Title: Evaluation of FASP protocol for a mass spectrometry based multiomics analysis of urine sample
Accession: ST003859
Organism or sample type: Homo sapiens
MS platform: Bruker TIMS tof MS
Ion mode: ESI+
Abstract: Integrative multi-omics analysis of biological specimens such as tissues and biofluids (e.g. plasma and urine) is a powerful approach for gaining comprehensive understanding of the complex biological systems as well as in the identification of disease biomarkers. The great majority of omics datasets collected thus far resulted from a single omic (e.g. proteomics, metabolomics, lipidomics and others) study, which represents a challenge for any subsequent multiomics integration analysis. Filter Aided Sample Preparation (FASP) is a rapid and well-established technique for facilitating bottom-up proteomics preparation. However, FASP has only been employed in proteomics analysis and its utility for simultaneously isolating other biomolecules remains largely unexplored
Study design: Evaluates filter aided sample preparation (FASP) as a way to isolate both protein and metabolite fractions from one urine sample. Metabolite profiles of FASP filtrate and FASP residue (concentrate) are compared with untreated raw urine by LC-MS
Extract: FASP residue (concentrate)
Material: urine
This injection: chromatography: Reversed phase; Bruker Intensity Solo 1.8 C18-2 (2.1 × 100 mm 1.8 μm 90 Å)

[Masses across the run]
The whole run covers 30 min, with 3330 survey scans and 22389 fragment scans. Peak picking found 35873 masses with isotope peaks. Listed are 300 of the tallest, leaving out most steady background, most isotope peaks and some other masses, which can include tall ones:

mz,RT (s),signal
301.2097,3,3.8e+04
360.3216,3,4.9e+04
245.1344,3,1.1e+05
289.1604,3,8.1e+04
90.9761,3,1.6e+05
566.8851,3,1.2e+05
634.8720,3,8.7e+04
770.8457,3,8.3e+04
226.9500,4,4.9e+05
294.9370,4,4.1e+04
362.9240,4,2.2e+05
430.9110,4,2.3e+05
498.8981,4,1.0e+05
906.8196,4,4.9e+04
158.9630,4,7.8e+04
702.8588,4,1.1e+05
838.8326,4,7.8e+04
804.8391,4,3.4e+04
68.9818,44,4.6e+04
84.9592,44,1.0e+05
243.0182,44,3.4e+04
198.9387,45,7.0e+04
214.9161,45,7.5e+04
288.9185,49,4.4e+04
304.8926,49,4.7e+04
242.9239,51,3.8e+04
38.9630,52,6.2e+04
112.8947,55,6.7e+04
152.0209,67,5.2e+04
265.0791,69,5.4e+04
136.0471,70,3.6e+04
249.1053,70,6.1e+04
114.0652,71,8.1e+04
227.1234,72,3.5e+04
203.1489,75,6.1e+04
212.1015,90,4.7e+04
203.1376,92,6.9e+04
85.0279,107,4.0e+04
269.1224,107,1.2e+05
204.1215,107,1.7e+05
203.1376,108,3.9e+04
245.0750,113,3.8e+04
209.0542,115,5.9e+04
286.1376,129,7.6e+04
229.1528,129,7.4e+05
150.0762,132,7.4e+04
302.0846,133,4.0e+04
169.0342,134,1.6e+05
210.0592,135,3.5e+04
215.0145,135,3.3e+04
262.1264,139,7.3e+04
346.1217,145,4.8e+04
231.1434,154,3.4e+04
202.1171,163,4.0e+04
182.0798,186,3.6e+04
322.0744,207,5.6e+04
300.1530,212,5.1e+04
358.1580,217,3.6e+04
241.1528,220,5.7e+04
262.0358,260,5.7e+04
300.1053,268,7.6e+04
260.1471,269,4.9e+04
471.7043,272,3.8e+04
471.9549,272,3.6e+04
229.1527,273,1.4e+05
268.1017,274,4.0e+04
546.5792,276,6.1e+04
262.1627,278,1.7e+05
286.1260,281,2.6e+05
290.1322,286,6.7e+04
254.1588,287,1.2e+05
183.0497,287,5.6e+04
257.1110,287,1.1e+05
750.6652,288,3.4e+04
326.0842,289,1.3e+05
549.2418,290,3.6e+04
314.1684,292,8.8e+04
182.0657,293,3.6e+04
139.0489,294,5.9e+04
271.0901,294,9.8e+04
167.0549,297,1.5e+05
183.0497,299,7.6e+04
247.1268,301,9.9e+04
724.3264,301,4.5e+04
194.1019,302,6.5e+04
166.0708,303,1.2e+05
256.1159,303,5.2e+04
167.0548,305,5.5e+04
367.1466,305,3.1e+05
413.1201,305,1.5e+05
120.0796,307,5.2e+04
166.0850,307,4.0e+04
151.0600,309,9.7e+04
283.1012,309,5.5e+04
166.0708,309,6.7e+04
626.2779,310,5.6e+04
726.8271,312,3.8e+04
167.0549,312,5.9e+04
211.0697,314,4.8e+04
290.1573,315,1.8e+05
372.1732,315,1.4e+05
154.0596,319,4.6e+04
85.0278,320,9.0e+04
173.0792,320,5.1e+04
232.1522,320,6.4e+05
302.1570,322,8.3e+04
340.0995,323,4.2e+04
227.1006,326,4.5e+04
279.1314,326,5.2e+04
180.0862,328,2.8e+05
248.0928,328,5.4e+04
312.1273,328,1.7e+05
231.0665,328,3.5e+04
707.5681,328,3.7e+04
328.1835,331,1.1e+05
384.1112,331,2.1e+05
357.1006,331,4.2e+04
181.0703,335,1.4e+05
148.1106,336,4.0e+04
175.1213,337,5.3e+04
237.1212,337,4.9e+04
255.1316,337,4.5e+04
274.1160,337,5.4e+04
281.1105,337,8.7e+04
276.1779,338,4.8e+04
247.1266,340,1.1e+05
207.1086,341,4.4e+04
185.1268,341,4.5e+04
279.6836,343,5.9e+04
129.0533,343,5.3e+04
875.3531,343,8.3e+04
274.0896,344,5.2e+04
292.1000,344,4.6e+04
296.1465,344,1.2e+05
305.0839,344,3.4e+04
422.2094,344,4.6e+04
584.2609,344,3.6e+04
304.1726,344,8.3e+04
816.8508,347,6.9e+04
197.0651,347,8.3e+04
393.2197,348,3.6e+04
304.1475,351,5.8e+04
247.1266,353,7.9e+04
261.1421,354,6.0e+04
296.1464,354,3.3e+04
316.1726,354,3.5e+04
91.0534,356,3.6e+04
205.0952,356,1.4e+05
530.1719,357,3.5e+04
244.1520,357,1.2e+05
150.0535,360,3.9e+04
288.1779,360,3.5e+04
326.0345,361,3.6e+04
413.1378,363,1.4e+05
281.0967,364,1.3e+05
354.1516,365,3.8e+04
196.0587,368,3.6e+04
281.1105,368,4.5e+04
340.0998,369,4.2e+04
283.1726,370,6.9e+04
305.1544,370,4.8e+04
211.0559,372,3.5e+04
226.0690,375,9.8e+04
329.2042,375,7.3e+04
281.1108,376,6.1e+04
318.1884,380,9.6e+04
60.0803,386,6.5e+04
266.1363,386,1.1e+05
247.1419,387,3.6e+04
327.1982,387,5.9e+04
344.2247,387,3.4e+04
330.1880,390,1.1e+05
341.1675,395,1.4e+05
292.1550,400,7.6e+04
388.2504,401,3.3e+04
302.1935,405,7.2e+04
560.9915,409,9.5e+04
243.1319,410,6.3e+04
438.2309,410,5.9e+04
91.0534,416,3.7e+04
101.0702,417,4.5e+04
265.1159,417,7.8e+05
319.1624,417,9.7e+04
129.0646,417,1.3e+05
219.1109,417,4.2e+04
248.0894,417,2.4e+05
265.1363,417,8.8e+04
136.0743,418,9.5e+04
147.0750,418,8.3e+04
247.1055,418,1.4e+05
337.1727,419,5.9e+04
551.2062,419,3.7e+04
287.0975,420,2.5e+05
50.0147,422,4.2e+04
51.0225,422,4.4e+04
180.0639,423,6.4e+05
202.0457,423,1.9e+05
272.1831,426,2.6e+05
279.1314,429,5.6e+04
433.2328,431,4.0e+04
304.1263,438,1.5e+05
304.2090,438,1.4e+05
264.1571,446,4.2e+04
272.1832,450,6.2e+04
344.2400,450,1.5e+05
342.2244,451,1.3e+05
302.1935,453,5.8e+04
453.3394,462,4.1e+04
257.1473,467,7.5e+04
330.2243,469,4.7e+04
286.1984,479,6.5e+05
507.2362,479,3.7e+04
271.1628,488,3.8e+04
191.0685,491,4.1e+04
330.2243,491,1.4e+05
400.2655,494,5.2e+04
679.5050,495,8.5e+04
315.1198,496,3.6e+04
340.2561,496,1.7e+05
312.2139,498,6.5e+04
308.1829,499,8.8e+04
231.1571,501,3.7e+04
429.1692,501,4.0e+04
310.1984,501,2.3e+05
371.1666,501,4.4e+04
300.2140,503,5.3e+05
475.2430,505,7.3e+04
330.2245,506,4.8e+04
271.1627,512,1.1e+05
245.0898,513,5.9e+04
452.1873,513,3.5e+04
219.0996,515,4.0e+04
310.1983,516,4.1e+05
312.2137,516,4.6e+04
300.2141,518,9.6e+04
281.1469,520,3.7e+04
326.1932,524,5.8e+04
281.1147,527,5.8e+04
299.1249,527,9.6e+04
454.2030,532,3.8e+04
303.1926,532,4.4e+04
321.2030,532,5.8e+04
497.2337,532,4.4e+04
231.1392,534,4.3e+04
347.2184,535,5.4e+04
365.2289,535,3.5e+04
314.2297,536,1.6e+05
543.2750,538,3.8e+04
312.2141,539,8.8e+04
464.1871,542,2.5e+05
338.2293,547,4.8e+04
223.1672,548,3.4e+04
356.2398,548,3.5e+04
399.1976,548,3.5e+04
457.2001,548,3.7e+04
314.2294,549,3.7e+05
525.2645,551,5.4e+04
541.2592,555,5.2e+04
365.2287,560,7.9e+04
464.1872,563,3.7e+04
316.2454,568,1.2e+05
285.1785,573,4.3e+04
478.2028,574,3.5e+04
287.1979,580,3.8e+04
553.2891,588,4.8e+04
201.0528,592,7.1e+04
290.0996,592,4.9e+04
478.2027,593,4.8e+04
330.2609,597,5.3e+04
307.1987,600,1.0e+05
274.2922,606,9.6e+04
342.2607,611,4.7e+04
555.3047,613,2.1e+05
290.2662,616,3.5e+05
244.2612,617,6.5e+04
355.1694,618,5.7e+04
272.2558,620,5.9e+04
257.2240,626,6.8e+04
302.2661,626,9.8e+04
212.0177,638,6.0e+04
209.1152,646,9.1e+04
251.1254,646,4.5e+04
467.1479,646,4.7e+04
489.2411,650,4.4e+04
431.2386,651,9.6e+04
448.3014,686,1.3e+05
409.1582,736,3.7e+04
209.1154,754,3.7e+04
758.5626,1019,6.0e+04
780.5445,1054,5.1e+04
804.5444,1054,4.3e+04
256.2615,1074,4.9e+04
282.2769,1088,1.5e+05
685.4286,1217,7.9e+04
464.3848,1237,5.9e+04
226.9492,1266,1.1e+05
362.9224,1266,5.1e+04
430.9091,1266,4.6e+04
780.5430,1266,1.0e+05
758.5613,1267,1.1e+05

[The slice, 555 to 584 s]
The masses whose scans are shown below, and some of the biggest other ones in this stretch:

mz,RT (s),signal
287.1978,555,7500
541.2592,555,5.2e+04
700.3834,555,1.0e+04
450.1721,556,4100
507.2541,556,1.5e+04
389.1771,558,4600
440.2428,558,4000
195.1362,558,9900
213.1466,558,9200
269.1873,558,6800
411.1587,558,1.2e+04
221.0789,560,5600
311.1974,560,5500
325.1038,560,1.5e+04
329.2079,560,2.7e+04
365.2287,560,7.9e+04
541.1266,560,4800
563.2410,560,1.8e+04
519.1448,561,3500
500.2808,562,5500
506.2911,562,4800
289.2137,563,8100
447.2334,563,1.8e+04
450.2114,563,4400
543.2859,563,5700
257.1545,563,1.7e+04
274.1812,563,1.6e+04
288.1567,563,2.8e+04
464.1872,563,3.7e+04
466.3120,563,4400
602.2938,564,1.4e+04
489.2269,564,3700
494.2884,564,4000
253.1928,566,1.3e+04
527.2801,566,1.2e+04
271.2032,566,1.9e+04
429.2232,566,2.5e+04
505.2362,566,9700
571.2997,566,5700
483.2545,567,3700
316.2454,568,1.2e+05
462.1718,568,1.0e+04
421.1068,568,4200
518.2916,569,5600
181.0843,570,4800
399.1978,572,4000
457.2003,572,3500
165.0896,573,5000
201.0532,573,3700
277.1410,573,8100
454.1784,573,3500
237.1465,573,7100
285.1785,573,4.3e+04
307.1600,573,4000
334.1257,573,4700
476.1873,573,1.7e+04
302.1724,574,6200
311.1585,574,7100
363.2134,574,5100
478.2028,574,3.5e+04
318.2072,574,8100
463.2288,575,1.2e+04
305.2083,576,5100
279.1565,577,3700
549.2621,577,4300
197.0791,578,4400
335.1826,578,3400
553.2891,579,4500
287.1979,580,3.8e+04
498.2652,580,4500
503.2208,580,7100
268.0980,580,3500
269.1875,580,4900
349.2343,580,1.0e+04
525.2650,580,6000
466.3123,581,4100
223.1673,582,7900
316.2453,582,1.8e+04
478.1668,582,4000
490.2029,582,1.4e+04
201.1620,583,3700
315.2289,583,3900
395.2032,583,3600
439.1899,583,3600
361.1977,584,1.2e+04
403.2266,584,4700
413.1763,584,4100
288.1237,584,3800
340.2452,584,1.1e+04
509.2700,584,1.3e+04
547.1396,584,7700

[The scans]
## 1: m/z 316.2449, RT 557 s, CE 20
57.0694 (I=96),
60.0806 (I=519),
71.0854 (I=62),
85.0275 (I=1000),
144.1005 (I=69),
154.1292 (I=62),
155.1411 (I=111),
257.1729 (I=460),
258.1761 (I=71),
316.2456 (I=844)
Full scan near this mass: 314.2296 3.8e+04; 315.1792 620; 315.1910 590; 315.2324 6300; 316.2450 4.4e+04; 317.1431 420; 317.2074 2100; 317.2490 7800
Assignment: Level 3: CAR 10:0 | C17H33NO4 | [M+H]+.
Peak assignments: 57.0694 = C4H9+; 60.0806 = C3H10N+; 71.0854 = C5H11+; 85.0275 = C4H5O2+; 144.1005 = C7H14NO2+; 155.1411 = C10H19O+; 257.1729 = C14H25O4+ (loss of C3H9N); 316.2456 = C17H34NO4+ precursor

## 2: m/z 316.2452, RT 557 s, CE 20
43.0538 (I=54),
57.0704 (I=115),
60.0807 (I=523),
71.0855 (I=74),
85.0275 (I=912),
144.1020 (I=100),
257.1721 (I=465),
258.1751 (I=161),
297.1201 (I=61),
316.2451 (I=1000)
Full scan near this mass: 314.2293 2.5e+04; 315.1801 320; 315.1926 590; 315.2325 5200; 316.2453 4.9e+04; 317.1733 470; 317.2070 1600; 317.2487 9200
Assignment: [M+H]+ of CAR 10:0, C17H33NO4 (rule-based lipid annotation).
Peak assignments: 43.0538 = C3H7+; 57.0704 = C4H9+; 60.0807 = C3H10N+; 71.0855 = C5H11+; 85.0275 = C4H5O2+; 257.1721 = C14H25O4+ (loss of C3H9N); 316.2451 = C17H34NO4+ precursor

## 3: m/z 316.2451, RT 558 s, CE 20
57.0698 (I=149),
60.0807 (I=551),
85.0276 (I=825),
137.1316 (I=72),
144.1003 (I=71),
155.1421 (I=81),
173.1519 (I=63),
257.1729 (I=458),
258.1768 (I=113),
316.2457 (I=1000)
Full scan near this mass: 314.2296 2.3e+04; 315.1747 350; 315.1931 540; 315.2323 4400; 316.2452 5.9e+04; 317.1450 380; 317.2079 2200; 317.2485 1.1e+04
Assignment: CAR 10:0, C17H33NO4, [M+H]+; acylcarnitine by its class-specific fragments.
Peak assignments: 57.0698 = C4H9+; 60.0807 = C3H10N+; 85.0276 = C4H5O2+; 137.1316 = C10H17+; 144.1003 = C7H14NO2+; 155.1421 = C10H19O+; 173.1519 = C10H21O2+; 257.1729 = C14H25O4+ (loss of C3H9N); 316.2457 = C17H34NO4+ precursor

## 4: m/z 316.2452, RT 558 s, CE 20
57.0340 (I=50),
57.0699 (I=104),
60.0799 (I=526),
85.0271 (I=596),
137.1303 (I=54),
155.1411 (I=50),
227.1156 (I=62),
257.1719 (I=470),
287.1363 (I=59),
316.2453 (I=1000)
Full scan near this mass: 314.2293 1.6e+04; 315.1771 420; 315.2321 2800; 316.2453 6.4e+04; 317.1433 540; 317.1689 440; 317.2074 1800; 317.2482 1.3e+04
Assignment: Lipid: CAR 10:0 (C17H33NO4, [M+H]+). The spectrum gives chain length, not branching or attachment site.
Peak assignments: 57.0340 = C3H5O+; 57.0699 = C4H9+; 60.0799 = C3H10N+; 85.0271 = C4H5O2+; 155.1411 = C10H19O+; 257.1719 = C14H25O4+ (loss of C3H9N); 316.2453 = C17H34NO4+ precursor

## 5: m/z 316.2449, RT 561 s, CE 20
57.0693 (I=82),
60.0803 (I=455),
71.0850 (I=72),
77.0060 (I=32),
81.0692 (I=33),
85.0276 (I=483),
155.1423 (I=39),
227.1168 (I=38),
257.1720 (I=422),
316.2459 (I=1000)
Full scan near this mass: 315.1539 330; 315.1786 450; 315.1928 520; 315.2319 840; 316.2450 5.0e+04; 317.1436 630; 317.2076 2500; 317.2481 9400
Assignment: Level 3: CAR 10:0 | C17H33NO4 | [M+H]+.
Peak assignments: 57.0693 = C4H9+; 60.0803 = C3H10N+; 71.0850 = C5H11+; 81.0692 = C6H9+; 85.0276 = C4H5O2+; 155.1423 = C10H19O+; 257.1720 = C14H25O4+ (loss of C3H9N); 316.2459 = C17H34NO4+ precursor

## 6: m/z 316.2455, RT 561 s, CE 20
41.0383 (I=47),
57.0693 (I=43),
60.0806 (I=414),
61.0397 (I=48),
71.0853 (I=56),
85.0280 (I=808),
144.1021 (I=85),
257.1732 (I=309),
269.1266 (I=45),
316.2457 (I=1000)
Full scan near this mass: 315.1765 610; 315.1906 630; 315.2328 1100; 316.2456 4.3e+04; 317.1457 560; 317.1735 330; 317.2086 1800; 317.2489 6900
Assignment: [M+H]+ of CAR 10:0, C17H33NO4 (rule-based lipid annotation).
Peak assignments: 41.0383 = C3H5+; 57.0693 = C4H9+; 60.0806 = C3H10N+; 71.0853 = C5H11+; 85.0280 = C4H5O2+; 257.1732 = C14H25O4+ (loss of C3H9N); 316.2457 = C17H34NO4+ precursor

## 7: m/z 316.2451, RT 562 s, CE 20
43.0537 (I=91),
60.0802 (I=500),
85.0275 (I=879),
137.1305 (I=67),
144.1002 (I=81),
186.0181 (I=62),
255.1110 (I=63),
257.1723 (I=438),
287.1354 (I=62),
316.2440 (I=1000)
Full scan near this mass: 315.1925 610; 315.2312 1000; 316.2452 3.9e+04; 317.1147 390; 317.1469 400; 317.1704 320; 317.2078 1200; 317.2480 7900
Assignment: [M+H]+ of CAR 10:0, C17H33NO4 (rule-based lipid annotation). The spectrum gives chain length, not branching or attachment site.
Peak assignments: 43.0537 = C3H7+; 60.0802 = C3H10N+; 85.0275 = C4H5O2+; 137.1305 = C10H17+; 144.1002 = C7H14NO2+; 257.1723 = C14H25O4+ (loss of C3H9N); 316.2440 = C17H34NO4+ precursor

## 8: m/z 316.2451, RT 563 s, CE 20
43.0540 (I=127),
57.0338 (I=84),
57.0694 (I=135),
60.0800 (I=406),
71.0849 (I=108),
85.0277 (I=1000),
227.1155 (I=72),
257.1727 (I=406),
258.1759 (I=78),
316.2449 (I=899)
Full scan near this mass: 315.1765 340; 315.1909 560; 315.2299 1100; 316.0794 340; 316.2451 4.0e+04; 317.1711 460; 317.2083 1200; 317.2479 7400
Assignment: Lipid: CAR 10:0 (C17H33NO4, [M+H]+).
Peak assignments: 43.0540 = C3H7+; 57.0338 = C3H5O+; 57.0694 = C4H9+; 60.0800 = C3H10N+; 71.0849 = C5H11+; 85.0277 = C4H5O2+; 257.1727 = C14H25O4+ (loss of C3H9N); 316.2449 = C17H34NO4+ precursor

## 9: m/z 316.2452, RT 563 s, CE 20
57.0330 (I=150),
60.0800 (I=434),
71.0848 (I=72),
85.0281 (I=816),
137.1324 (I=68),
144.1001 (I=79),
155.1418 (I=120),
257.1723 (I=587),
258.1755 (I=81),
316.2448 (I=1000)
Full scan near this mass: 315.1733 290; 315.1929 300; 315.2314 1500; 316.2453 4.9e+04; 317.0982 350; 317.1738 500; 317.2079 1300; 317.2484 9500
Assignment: CAR 10:0, C17H33NO4, [M+H]+; acylcarnitine by its class-specific fragments.
Peak assignments: 57.0330 = C3H5O+; 60.0800 = C3H10N+; 71.0848 = C5H11+; 85.0281 = C4H5O2+; 137.1324 = C10H17+; 144.1001 = C7H14NO2+; 155.1418 = C10H19O+; 257.1723 = C14H25O4+ (loss of C3H9N); 316.2448 = C17H34NO4+ precursor

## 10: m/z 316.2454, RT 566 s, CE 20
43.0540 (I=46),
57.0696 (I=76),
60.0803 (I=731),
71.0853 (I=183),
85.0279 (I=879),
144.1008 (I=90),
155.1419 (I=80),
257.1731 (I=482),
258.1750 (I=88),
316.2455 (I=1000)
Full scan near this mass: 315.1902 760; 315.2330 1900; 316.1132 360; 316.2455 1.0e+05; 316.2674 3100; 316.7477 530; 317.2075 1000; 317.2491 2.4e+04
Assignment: acylcarnitine; CAR 10:0; C17H33NO4; [M+H]+.
Peak assignments: 43.0540 = C3H7+; 57.0696 = C4H9+; 60.0803 = C3H10N+; 71.0853 = C5H11+; 85.0279 = C4H5O2+; 144.1008 = C7H14NO2+; 155.1419 = C10H19O+; 257.1731 = C14H25O4+ (loss of C3H9N); 316.2455 = C17H34NO4+ precursor

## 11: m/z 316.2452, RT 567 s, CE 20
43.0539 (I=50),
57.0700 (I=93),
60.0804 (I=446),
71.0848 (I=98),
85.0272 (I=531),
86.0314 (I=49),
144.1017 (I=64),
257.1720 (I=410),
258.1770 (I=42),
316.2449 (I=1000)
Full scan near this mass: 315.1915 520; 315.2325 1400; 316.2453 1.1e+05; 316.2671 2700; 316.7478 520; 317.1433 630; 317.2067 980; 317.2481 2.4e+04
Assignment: [M+H]+ of CAR 10:0, C17H33NO4 (rule-based lipid annotation).
Peak assignments: 43.0539 = C3H7+; 57.0700 = C4H9+; 60.0804 = C3H10N+; 71.0848 = C5H11+; 85.0272 = C4H5O2+; 144.1017 = C7H14NO2+; 257.1720 = C14H25O4+ (loss of C3H9N); 316.2449 = C17H34NO4+ precursor

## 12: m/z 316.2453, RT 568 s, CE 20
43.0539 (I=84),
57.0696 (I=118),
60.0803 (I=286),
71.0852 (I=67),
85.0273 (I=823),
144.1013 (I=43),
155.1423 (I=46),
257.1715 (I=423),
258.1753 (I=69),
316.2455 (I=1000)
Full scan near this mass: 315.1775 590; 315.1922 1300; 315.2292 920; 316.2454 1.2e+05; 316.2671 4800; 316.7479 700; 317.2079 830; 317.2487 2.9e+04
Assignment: Level 3: CAR 10:0 | C17H33NO4 | [M+H]+.
Peak assignments: 43.0539 = C3H7+; 57.0696 = C4H9+; 60.0803 = C3H10N+; 71.0852 = C5H11+; 85.0273 = C4H5O2+; 144.1013 = C7H14NO2+; 155.1423 = C10H19O+; 316.2455 = C17H34NO4+ precursor

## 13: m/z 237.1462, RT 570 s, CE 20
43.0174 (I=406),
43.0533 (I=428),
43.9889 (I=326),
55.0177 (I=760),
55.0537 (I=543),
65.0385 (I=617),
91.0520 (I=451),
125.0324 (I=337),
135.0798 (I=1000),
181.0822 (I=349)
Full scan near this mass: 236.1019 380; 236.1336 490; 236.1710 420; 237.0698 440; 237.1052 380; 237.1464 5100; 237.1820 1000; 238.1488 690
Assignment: Ion formula C14H21O3+; adduct and structure open.
Peak assignments: 43.0174 = C2H3O+; 43.0533 = C3H7+; 55.0177 = C3H3O+; 55.0537 = C4H7+; 65.0385 = C5H5+; 135.0798 = C9H11O+

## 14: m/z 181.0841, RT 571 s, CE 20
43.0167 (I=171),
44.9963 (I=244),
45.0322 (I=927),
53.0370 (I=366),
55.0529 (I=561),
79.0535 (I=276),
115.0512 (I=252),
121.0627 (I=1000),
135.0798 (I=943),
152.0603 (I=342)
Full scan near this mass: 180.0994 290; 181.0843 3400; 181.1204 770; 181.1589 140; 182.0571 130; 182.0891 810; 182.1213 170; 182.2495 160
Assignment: Ion formula C10H13O3+; adduct and structure open.
Structure candidates for C10H12O3 [M+H]+, most likely first: 3-(3-Methoxyphenyl)propionic acid, COc1cccc(CCC(=O)O)c1: 0.13; COc1ccccc1CCC(=O)O: 0.07; other: 0.80
Peak assignments: 43.0167 = C2H3O+; 44.9963 = CHO2+; 45.0322 = C2H5O+; 55.0529 = C4H7+; 79.0535 = C6H7+; 135.0798 = C9H11O+ (loss of CH2O2)

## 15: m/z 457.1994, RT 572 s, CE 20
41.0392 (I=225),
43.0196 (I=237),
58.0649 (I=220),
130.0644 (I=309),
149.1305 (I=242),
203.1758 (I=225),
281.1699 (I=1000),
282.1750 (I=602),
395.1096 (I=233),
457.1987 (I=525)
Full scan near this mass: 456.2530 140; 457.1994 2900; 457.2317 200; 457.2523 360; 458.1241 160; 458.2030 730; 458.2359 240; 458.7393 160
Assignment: Losses from the precursor: C6H8O6 to 281.1699. Fragments with one fitting formula: 130.0644 C9H8N+, 58.0649 C3H8N+.

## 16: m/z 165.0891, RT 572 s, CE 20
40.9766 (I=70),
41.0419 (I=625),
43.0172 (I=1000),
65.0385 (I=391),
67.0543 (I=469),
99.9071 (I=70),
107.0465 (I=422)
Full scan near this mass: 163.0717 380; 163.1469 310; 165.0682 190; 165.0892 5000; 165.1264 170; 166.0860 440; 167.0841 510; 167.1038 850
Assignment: Best ion formula, uncertain: C10H13O2+.
Peak assignments: 43.0172 = C2H3O+; 65.0385 = C5H5+; 67.0543 = C5H7+ (loss of C5H6O2)

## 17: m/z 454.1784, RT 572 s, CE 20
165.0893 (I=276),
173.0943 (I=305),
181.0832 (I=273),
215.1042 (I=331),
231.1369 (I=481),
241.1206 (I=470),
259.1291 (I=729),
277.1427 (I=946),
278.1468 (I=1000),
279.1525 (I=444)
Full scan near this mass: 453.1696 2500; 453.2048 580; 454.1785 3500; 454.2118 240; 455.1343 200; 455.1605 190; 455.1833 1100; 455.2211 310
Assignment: Unassigned.

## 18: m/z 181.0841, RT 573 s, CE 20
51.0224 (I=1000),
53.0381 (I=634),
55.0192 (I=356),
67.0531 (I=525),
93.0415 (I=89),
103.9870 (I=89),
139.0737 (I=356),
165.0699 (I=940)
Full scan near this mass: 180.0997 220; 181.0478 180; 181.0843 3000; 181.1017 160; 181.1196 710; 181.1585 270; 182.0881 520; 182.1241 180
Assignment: Ion formula C10H13O3+; adduct and structure open.
Structure candidates for C10H12O3 [M+H]+, most likely first: 6-((1'S,2'R)-2'-propyloxiran-1-yl)-2H-pyran-2-one, CCCC1OC1c1cccc(=O)o1: 0.08; Gibepyrone E, Cc1ccc(C2(C)OC2C)oc1=O: 0.06; CC1CC(=O)c2c(CO)coc2C1: 0.05; other: 0.81
Peak assignments: 51.0224 = C4H3+; 53.0381 = C4H5+; 67.0531 = C5H7+; 139.0737 = C8H11O2+ (loss of C2H2O)

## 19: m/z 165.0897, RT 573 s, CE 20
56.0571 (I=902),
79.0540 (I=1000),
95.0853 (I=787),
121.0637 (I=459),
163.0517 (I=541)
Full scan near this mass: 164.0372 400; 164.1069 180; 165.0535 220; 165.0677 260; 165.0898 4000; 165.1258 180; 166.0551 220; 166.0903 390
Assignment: Ion formula C10H13O2+; adduct and structure open.
Peak assignments: 79.0540 = C6H7+ (loss of C4H6O2); 95.0853 = C7H11+ (loss of C3H2O2); 121.0637 = C8H9O+ (loss of C2H4O)

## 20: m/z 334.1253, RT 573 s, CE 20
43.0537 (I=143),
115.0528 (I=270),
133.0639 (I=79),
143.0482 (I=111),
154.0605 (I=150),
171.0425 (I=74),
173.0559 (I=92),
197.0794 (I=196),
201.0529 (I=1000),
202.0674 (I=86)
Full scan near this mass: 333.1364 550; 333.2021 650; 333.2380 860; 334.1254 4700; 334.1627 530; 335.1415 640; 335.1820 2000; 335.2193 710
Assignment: Ion formula C17H20NO6+; adduct and structure open.
Peak assignments: 43.0537 = C3H7+; 115.0528 = C9H7+; 133.0639 = C9H9O+; 143.0482 = C10H7O+; 154.0605 = C8H10O3+•; 171.0425 = C11H7O2+; 197.0794 = C10H13O4+; 201.0529 = C12H9O3+

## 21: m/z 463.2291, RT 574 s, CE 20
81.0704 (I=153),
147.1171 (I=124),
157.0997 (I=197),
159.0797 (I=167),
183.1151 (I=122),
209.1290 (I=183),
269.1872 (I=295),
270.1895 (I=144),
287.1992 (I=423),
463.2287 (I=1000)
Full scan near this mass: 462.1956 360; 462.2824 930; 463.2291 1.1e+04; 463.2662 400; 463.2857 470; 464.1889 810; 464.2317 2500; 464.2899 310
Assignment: Best ion formula, uncertain: C25H35O8+. A better scan would help confirm this.

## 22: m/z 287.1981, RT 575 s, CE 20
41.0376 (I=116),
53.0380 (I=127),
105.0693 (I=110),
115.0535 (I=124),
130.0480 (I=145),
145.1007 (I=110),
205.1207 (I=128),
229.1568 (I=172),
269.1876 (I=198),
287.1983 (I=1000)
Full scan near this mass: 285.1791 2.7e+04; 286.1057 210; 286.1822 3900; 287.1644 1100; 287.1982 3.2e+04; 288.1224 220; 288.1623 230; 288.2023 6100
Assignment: Ion formula C19H27O2+; adduct and structure open.
Structure candidates for C19H26O2 [M+H]+, most likely first: CC12CCCC1C1CCC3C=CC(=O)C(=O)C3(C)C1CC2: 0.08; CC12CCCC1C1CCC3=CC(=O)C(O)=CC3(C)C1CC2: 0.07; CC12CCCC1C1CC=C3C(=O)C(=O)CCC3(C)C1CC2: 0.04; CC12CCC3C(CCC4CCCCC43C)C1=CC(=O)C2=O: 0.03; other: 0.78
Peak assignments: 41.0376 = C3H5+; 53.0380 = C4H5+; 105.0693 = C8H9+; 115.0535 = C9H7+; 145.1007 = C11H13+; 205.1207 = C13H17O2+ (loss of C6H10); 229.1568 = C16H21O+ (loss of C3H6O); 269.1876 = C19H25O+ (loss of H2O); 287.1983 = C19H27O2+ precursor

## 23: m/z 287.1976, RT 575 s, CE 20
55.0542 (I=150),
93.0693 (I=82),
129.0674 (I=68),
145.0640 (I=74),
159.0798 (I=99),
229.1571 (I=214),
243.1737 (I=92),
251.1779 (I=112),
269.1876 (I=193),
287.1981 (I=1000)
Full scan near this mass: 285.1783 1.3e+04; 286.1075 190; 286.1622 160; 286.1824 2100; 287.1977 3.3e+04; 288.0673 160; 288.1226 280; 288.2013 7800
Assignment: Ion formula C19H27O2+; adduct and structure open.
Peak assignments: 55.0542 = C4H7+; 93.0693 = C7H9+; 145.0640 = C10H9O+; 159.0798 = C11H11O+; 229.1571 = C16H21O+ (loss of C3H6O); 251.1779 = C19H23+ (loss of 2 H2O); 269.1876 = C19H25O+ (loss of H2O); 287.1981 = C19H27O2+ precursor

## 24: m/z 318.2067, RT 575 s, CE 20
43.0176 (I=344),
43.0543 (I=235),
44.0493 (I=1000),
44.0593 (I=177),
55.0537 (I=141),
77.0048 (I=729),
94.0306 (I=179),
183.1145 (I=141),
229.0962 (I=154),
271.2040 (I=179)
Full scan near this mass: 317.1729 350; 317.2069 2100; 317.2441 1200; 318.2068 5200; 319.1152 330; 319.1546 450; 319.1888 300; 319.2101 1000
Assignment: Fragments with one fitting formula: 55.0537 C4H7+, 44.0493 C2H6N+, 43.0543 C3H7+, 43.0176 C2H3O+. Ranked ion formulas (unconfirmed): C16H32NO3S+, score 0.37.

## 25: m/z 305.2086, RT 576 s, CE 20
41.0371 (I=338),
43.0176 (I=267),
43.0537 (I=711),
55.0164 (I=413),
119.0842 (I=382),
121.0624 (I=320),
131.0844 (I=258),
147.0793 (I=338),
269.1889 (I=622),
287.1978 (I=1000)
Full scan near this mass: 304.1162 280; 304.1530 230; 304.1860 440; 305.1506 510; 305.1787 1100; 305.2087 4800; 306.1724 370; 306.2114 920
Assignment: Ion formula C19H29O3+; adduct and structure open.
Peak assignments: 43.0176 = C2H3O+; 43.0537 = C3H7+; 119.0842 = C9H11+; 131.0844 = C10H11+; 147.0793 = C10H11O+; 269.1889 = C19H25O+ (loss of 2 H2O); 287.1978 = C19H27O2+ (loss of H2O)

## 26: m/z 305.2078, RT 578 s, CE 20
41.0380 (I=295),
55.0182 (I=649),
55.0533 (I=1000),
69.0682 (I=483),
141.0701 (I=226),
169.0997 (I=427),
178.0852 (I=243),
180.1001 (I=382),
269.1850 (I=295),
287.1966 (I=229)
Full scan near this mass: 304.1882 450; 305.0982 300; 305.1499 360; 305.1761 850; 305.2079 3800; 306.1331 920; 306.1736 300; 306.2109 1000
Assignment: Best ion formula, uncertain: C19H29O3+.

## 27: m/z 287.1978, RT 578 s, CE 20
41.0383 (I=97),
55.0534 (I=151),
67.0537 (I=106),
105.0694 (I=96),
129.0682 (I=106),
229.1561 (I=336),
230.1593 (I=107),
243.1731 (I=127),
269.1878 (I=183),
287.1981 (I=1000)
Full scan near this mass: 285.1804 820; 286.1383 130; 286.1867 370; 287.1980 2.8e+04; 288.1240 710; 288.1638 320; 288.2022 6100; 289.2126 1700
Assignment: Ion formula C19H27O2+; adduct and structure open.
Peak assignments: 41.0383 = C3H5+; 55.0534 = C4H7+; 67.0537 = C5H7+; 105.0694 = C8H9+; 129.0682 = C10H9+; 229.1561 = C16H21O+ (loss of C3H6O); 243.1731 = C17H23O+ (loss of C2H4O); 269.1878 = C19H25O+ (loss of H2O); 287.1981 = C19H27O2+ precursor

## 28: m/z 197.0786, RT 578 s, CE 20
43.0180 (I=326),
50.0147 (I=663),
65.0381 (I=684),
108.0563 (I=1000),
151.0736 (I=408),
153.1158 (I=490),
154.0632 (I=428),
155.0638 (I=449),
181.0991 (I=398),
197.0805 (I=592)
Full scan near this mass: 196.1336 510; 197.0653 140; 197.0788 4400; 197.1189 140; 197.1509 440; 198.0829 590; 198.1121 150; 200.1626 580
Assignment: Ion formula C10H13O4+; adduct and structure open.
Peak assignments: 43.0180 = C2H3O+; 50.0147 = C4H2+•; 65.0381 = C5H5+; 108.0563 = C7H8O+•; 151.0736 = C9H11O2+ (loss of CH2O2); 197.0805 = C10H13O4+ precursor

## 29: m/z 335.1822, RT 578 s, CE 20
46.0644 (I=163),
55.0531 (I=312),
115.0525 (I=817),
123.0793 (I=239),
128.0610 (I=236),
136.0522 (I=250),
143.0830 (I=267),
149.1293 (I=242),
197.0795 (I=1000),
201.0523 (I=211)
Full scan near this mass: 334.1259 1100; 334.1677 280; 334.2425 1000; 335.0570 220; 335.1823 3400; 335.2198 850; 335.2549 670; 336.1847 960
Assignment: Best ion formula, uncertain: C19H27O5+.

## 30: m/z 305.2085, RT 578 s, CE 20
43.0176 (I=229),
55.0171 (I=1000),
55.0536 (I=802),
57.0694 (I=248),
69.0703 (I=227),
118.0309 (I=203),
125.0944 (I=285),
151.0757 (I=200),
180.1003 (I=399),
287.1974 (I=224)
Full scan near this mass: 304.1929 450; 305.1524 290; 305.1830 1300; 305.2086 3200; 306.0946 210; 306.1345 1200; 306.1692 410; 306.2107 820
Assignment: Ion formula C19H29O3+; adduct and structure open.
Peak assignments: 43.0176 = C2H3O+; 55.0171 = C3H3O+; 55.0536 = C4H7+; 57.0694 = C4H9+; 69.0703 = C5H9+; 125.0944 = C8H13O+

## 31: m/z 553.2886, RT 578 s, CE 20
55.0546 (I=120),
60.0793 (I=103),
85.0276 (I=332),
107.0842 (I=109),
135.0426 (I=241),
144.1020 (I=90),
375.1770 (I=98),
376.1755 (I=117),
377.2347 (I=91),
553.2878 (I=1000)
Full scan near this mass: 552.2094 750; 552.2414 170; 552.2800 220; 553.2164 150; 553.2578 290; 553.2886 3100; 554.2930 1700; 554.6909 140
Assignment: Fragments with one fitting formula: 85.0276 C4H5O2+.

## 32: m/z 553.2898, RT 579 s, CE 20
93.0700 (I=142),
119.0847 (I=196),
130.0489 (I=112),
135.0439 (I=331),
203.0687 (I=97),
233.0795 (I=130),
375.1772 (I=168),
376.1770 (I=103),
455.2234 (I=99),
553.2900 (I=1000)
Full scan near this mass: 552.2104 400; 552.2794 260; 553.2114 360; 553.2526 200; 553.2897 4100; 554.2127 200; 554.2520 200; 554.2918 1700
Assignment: Fragments with one fitting formula: 130.0489 C5H8NO3+, 119.0847 C9H11+.

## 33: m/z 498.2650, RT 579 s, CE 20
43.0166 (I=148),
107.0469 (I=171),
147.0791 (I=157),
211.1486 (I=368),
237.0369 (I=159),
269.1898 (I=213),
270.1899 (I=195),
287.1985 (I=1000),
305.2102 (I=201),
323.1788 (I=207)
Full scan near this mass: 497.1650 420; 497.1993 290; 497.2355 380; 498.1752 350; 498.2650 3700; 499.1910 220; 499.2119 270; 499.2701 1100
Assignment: Best ion formula, uncertain: C25H40NO9+.

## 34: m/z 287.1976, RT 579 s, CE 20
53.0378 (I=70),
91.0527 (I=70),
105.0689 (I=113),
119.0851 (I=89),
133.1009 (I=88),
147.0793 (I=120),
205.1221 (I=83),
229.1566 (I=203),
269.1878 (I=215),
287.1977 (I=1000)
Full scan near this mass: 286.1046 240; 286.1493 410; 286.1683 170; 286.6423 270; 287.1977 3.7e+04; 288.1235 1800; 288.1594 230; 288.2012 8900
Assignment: C19H27O2+; most likely C19H26O2 as [M+H]+. No structure assigned.
Peak assignments: 53.0378 = C4H5+; 91.0527 = C7H7+; 105.0689 = C8H9+; 119.0851 = C9H11+; 133.1009 = C10H13+; 147.0793 = C10H11O+; 229.1566 = C16H21O+ (loss of C3H6O); 269.1878 = C19H25O+ (loss of H2O); 287.1977 = C19H27O2+ precursor

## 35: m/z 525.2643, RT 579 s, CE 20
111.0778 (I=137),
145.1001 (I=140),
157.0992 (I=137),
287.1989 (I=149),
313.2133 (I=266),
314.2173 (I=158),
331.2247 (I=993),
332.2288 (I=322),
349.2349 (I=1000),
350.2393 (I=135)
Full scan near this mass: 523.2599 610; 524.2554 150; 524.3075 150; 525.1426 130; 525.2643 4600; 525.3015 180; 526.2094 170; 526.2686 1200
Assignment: Best ion formula, uncertain: C27H41O10+.
Structure candidates, most likely first: CC12CC(=O)C3C(CCC4CC(OC5OC(C(=O)O)C(O)C(O)C5O)CCC43C)C1CCC2C(=O)CO as [M+H]+: 0.13; Cortolone-3-glucuronide, CC12CC(OC3OC(C(=O)O)C(O)C(O)C3O)CCC1CCC1C2C(=O)CC2(C)C1CCC2(O)C(O)CO as [M+H-H2O]+: 0.06; other: 0.81
Peak assignments: 145.1001 = C11H13+; 157.0992 = C12H13+; 287.1989 = C19H27O2+; 313.2133 = C21H29O2+; 331.2247 = C21H31O3+; 349.2349 = C21H33O4+

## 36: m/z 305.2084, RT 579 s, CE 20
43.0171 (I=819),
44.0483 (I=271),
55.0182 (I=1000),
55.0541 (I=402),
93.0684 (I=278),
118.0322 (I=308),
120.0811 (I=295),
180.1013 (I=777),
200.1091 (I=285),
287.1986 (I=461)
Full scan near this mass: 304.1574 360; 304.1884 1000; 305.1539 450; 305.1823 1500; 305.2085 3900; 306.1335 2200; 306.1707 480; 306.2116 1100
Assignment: Losses from the precursor: H2O to 287.1986. Fragments with one fitting formula: 55.0541 C4H7+, 43.0171 C2H3O+.

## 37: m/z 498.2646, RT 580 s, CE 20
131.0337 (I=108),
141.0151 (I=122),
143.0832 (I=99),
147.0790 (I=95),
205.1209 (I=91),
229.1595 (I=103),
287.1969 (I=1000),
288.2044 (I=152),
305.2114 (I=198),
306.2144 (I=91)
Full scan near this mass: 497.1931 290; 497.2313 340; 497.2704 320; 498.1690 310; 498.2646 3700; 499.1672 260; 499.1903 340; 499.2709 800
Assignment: Best ion formula, uncertain: C25H40NO9+. Some main peaks are unassigned, so the spectrum may be mixed.

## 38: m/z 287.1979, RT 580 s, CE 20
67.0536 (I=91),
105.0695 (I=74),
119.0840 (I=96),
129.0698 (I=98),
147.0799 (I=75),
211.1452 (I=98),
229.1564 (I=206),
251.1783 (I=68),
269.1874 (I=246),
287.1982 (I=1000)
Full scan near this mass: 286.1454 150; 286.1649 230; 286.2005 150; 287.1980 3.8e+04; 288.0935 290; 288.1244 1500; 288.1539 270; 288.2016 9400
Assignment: C19H27O2+; most likely C19H26O2 as [M+H]+. No structure assigned.
Peak assignments: 67.0536 = C5H7+; 105.0695 = C8H9+; 119.0840 = C9H11+; 129.0698 = C10H9+; 147.0799 = C10H11O+; 229.1564 = C16H21O+ (loss of C3H6O); 251.1783 = C19H23+ (loss of 2 H2O); 269.1874 = C19H25O+ (loss of H2O); 287.1982 = C19H27O2+ precursor

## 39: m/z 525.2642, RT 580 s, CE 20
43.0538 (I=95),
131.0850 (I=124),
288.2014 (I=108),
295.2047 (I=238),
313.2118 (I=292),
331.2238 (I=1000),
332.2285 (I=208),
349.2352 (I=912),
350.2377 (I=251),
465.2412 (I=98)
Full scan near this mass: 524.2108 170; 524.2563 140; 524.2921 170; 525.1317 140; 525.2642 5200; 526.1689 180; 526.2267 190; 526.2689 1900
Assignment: C27H41O10+; most likely C27H40O10 as [M+H]+. No structure assigned.
Structure candidates, most likely first: CC12CC(=O)C3C(CCC4CC(O)CCC43C)C1CCC2C(=O)COC1OC(C(=O)O)C(O)C(O)C1O as [M+H]+: 0.29; CC12CC(=O)C3C(CCC4CC(OC5OC(C(=O)O)C(O)C(O)C5O)CCC43C)C1CCC2C(=O)CO as [M+H]+: 0.22; Cortolone-3-glucuronide, CC12CC(OC3OC(C(=O)O)C(O)C(O)C3O)CCC1CCC1C2C(=O)CC2(C)C1CCC2(O)C(O)CO as [M+H-H2O]+: 0.07; other: 0.42
Peak assignments: 43.0538 = C3H7+; 131.0850 = C10H11+; 331.2238 = C21H31O3+; 349.2352 = C21H33O4+

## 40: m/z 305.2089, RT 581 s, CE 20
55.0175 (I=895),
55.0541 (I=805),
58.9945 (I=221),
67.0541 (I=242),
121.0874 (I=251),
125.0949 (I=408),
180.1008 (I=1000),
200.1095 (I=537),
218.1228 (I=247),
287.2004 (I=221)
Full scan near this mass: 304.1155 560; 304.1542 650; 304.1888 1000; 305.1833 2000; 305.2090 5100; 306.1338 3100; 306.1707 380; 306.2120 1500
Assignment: Ion formula C19H29O3+; adduct and structure open. A better scan would help confirm this. Some main peaks are unassigned, so the spectrum may be mixed.

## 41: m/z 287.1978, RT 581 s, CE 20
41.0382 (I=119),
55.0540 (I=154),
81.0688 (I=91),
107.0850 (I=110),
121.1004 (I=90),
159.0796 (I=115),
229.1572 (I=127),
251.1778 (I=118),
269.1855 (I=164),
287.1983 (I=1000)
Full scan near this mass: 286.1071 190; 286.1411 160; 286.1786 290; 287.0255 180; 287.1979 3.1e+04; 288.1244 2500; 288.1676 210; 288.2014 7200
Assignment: Best ion formula, uncertain: C19H27O2+.
Structure candidates for C19H26O2 [M+H]+, most likely first: CC12CCC(=O)CC1CCC1C2CCC23CC12CCC3=O: 0.04; CC12CCCC1C1C=CC3=CC(=O)CC(O)C3(C)C1CC2: 0.04; CC12CCCC1C1CCC3CC(=O)C=CC3(C)C1C(=O)C2: 0.03; other: 0.89
Peak assignments: 41.0382 = C3H5+; 55.0540 = C4H7+; 81.0688 = C6H9+; 107.0850 = C8H11+; 121.1004 = C9H13+; 159.0796 = C11H11O+; 229.1572 = C16H21O+ (loss of C3H6O); 251.1778 = C19H23+ (loss of 2 H2O); 287.1983 = C19H27O2+ precursor

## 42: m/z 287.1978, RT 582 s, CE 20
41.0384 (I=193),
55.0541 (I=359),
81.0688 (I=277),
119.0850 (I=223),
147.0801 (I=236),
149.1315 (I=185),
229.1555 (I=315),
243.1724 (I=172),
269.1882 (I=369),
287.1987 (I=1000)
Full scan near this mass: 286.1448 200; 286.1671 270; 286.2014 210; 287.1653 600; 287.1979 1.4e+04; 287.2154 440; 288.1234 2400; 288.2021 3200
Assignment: Ion formula C19H27O2+; adduct and structure open.
Structure candidates for C19H26O2 [M+H]+, most likely first: Methyldienolone, CC1(O)CCC2C3CCC4=CC(=O)CCC4=C3CCC21C: 0.13; CC1CC2(C)C(O)CCC2C2CCc3cc(O)ccc3C12: 0.04; other: 0.83
Peak assignments: 41.0384 = C3H5+; 55.0541 = C4H7+; 81.0688 = C6H9+; 119.0850 = C9H11+; 147.0801 = C10H11O+; 149.1315 = C11H17+; 243.1724 = C17H23O+ (loss of C2H4O); 269.1882 = C19H25O+ (loss of H2O); 287.1987 = C19H27O2+ precursor

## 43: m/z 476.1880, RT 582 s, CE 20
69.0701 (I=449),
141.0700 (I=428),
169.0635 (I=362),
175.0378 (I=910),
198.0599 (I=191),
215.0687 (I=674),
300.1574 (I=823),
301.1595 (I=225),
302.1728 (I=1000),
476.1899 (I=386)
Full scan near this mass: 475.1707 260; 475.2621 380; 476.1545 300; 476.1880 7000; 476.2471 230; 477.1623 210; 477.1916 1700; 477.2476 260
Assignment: Losses from the precursor: C6H8O6 to 300.1574.

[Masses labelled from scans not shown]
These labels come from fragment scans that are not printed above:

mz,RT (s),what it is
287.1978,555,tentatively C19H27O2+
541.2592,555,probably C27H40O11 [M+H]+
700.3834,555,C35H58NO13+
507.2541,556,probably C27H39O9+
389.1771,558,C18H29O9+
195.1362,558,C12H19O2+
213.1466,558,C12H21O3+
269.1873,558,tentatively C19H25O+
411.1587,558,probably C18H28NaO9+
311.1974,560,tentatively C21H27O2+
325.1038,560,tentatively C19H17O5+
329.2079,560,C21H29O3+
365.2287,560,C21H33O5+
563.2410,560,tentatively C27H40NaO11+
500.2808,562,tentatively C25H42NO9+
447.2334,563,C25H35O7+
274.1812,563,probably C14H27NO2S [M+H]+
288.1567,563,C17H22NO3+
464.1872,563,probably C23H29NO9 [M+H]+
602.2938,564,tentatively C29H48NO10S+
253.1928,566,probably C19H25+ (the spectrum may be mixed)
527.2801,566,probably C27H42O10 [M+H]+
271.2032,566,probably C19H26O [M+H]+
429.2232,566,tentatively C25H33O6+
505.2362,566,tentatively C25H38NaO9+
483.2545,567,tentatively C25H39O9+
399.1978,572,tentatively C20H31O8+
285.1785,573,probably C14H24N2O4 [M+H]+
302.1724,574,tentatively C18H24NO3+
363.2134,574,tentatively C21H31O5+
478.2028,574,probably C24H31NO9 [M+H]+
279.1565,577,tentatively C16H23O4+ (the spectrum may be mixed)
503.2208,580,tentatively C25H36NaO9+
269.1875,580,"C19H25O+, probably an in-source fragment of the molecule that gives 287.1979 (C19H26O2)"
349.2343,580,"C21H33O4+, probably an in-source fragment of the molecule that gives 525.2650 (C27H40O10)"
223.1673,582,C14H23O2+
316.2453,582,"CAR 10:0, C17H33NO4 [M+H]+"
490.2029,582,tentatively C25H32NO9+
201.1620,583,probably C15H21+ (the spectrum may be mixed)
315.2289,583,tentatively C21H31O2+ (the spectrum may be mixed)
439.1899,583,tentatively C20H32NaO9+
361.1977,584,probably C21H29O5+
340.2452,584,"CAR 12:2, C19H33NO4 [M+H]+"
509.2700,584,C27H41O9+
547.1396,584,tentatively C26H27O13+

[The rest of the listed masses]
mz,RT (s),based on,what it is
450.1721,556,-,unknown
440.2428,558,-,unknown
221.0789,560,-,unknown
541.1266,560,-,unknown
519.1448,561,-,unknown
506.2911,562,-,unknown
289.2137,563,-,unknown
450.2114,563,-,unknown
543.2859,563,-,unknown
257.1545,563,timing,probably [M+H-NH3]+ of the molecule that gives 274.1812 (C14H27NO2S)
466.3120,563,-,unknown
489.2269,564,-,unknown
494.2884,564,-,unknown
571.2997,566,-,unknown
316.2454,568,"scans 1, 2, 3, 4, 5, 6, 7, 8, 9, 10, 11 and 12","CAR 10:0, C17H33NO4 [M+H]+"
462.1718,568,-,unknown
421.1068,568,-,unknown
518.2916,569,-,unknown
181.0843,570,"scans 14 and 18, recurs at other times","C10H13O3+ (perhaps background, or a peak's tail)"
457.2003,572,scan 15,unknown
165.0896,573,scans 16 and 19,tentatively C10H13O2+
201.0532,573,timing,probably an in-source fragment of the molecule that gives 334.1257 (C17H20NO6+)
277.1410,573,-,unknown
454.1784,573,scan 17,unknown
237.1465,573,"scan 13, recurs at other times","C14H21O3+ (perhaps background, or a peak's tail)"
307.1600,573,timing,probably [M+Na]+ of the molecule that gives 285.1785 (C14H24N2O4)
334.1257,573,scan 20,C17H20NO6+
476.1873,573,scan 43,unknown
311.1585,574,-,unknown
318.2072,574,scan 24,unknown
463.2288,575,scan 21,tentatively C25H35O8+
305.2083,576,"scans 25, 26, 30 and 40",C19H29O3+
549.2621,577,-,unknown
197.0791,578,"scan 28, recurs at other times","C10H13O4+ (perhaps background, or a peak's tail)"
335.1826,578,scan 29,tentatively C19H27O5+
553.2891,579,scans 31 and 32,unknown
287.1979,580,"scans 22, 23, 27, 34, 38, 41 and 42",probably C19H26O2 [M+H]+
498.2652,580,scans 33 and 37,tentatively C25H40NO9+
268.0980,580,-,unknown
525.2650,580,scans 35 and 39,probably C27H40O10 [M+H]+
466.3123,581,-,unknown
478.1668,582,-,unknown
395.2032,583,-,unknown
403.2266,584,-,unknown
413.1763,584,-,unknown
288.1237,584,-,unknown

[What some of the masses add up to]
- At 563 s, 2 masses probably come from one molecule, C14H27NO2S: 274.1812 [M+H]+ and 257.1545 [M+H-NH3]+.
- At 573 s, 2 masses probably come from one molecule, C14H24N2O4: 285.1785 [M+H]+ and 307.1600 [M+Na]+.
- At 580 s, 2 masses probably come from one molecule, C19H26O2: 287.1979 [M+H]+ and 269.1875 fragment.
- At 580 s, 2 masses probably come from one molecule, C27H40O10: 525.2650 [M+H]+ and 349.2343 fragment.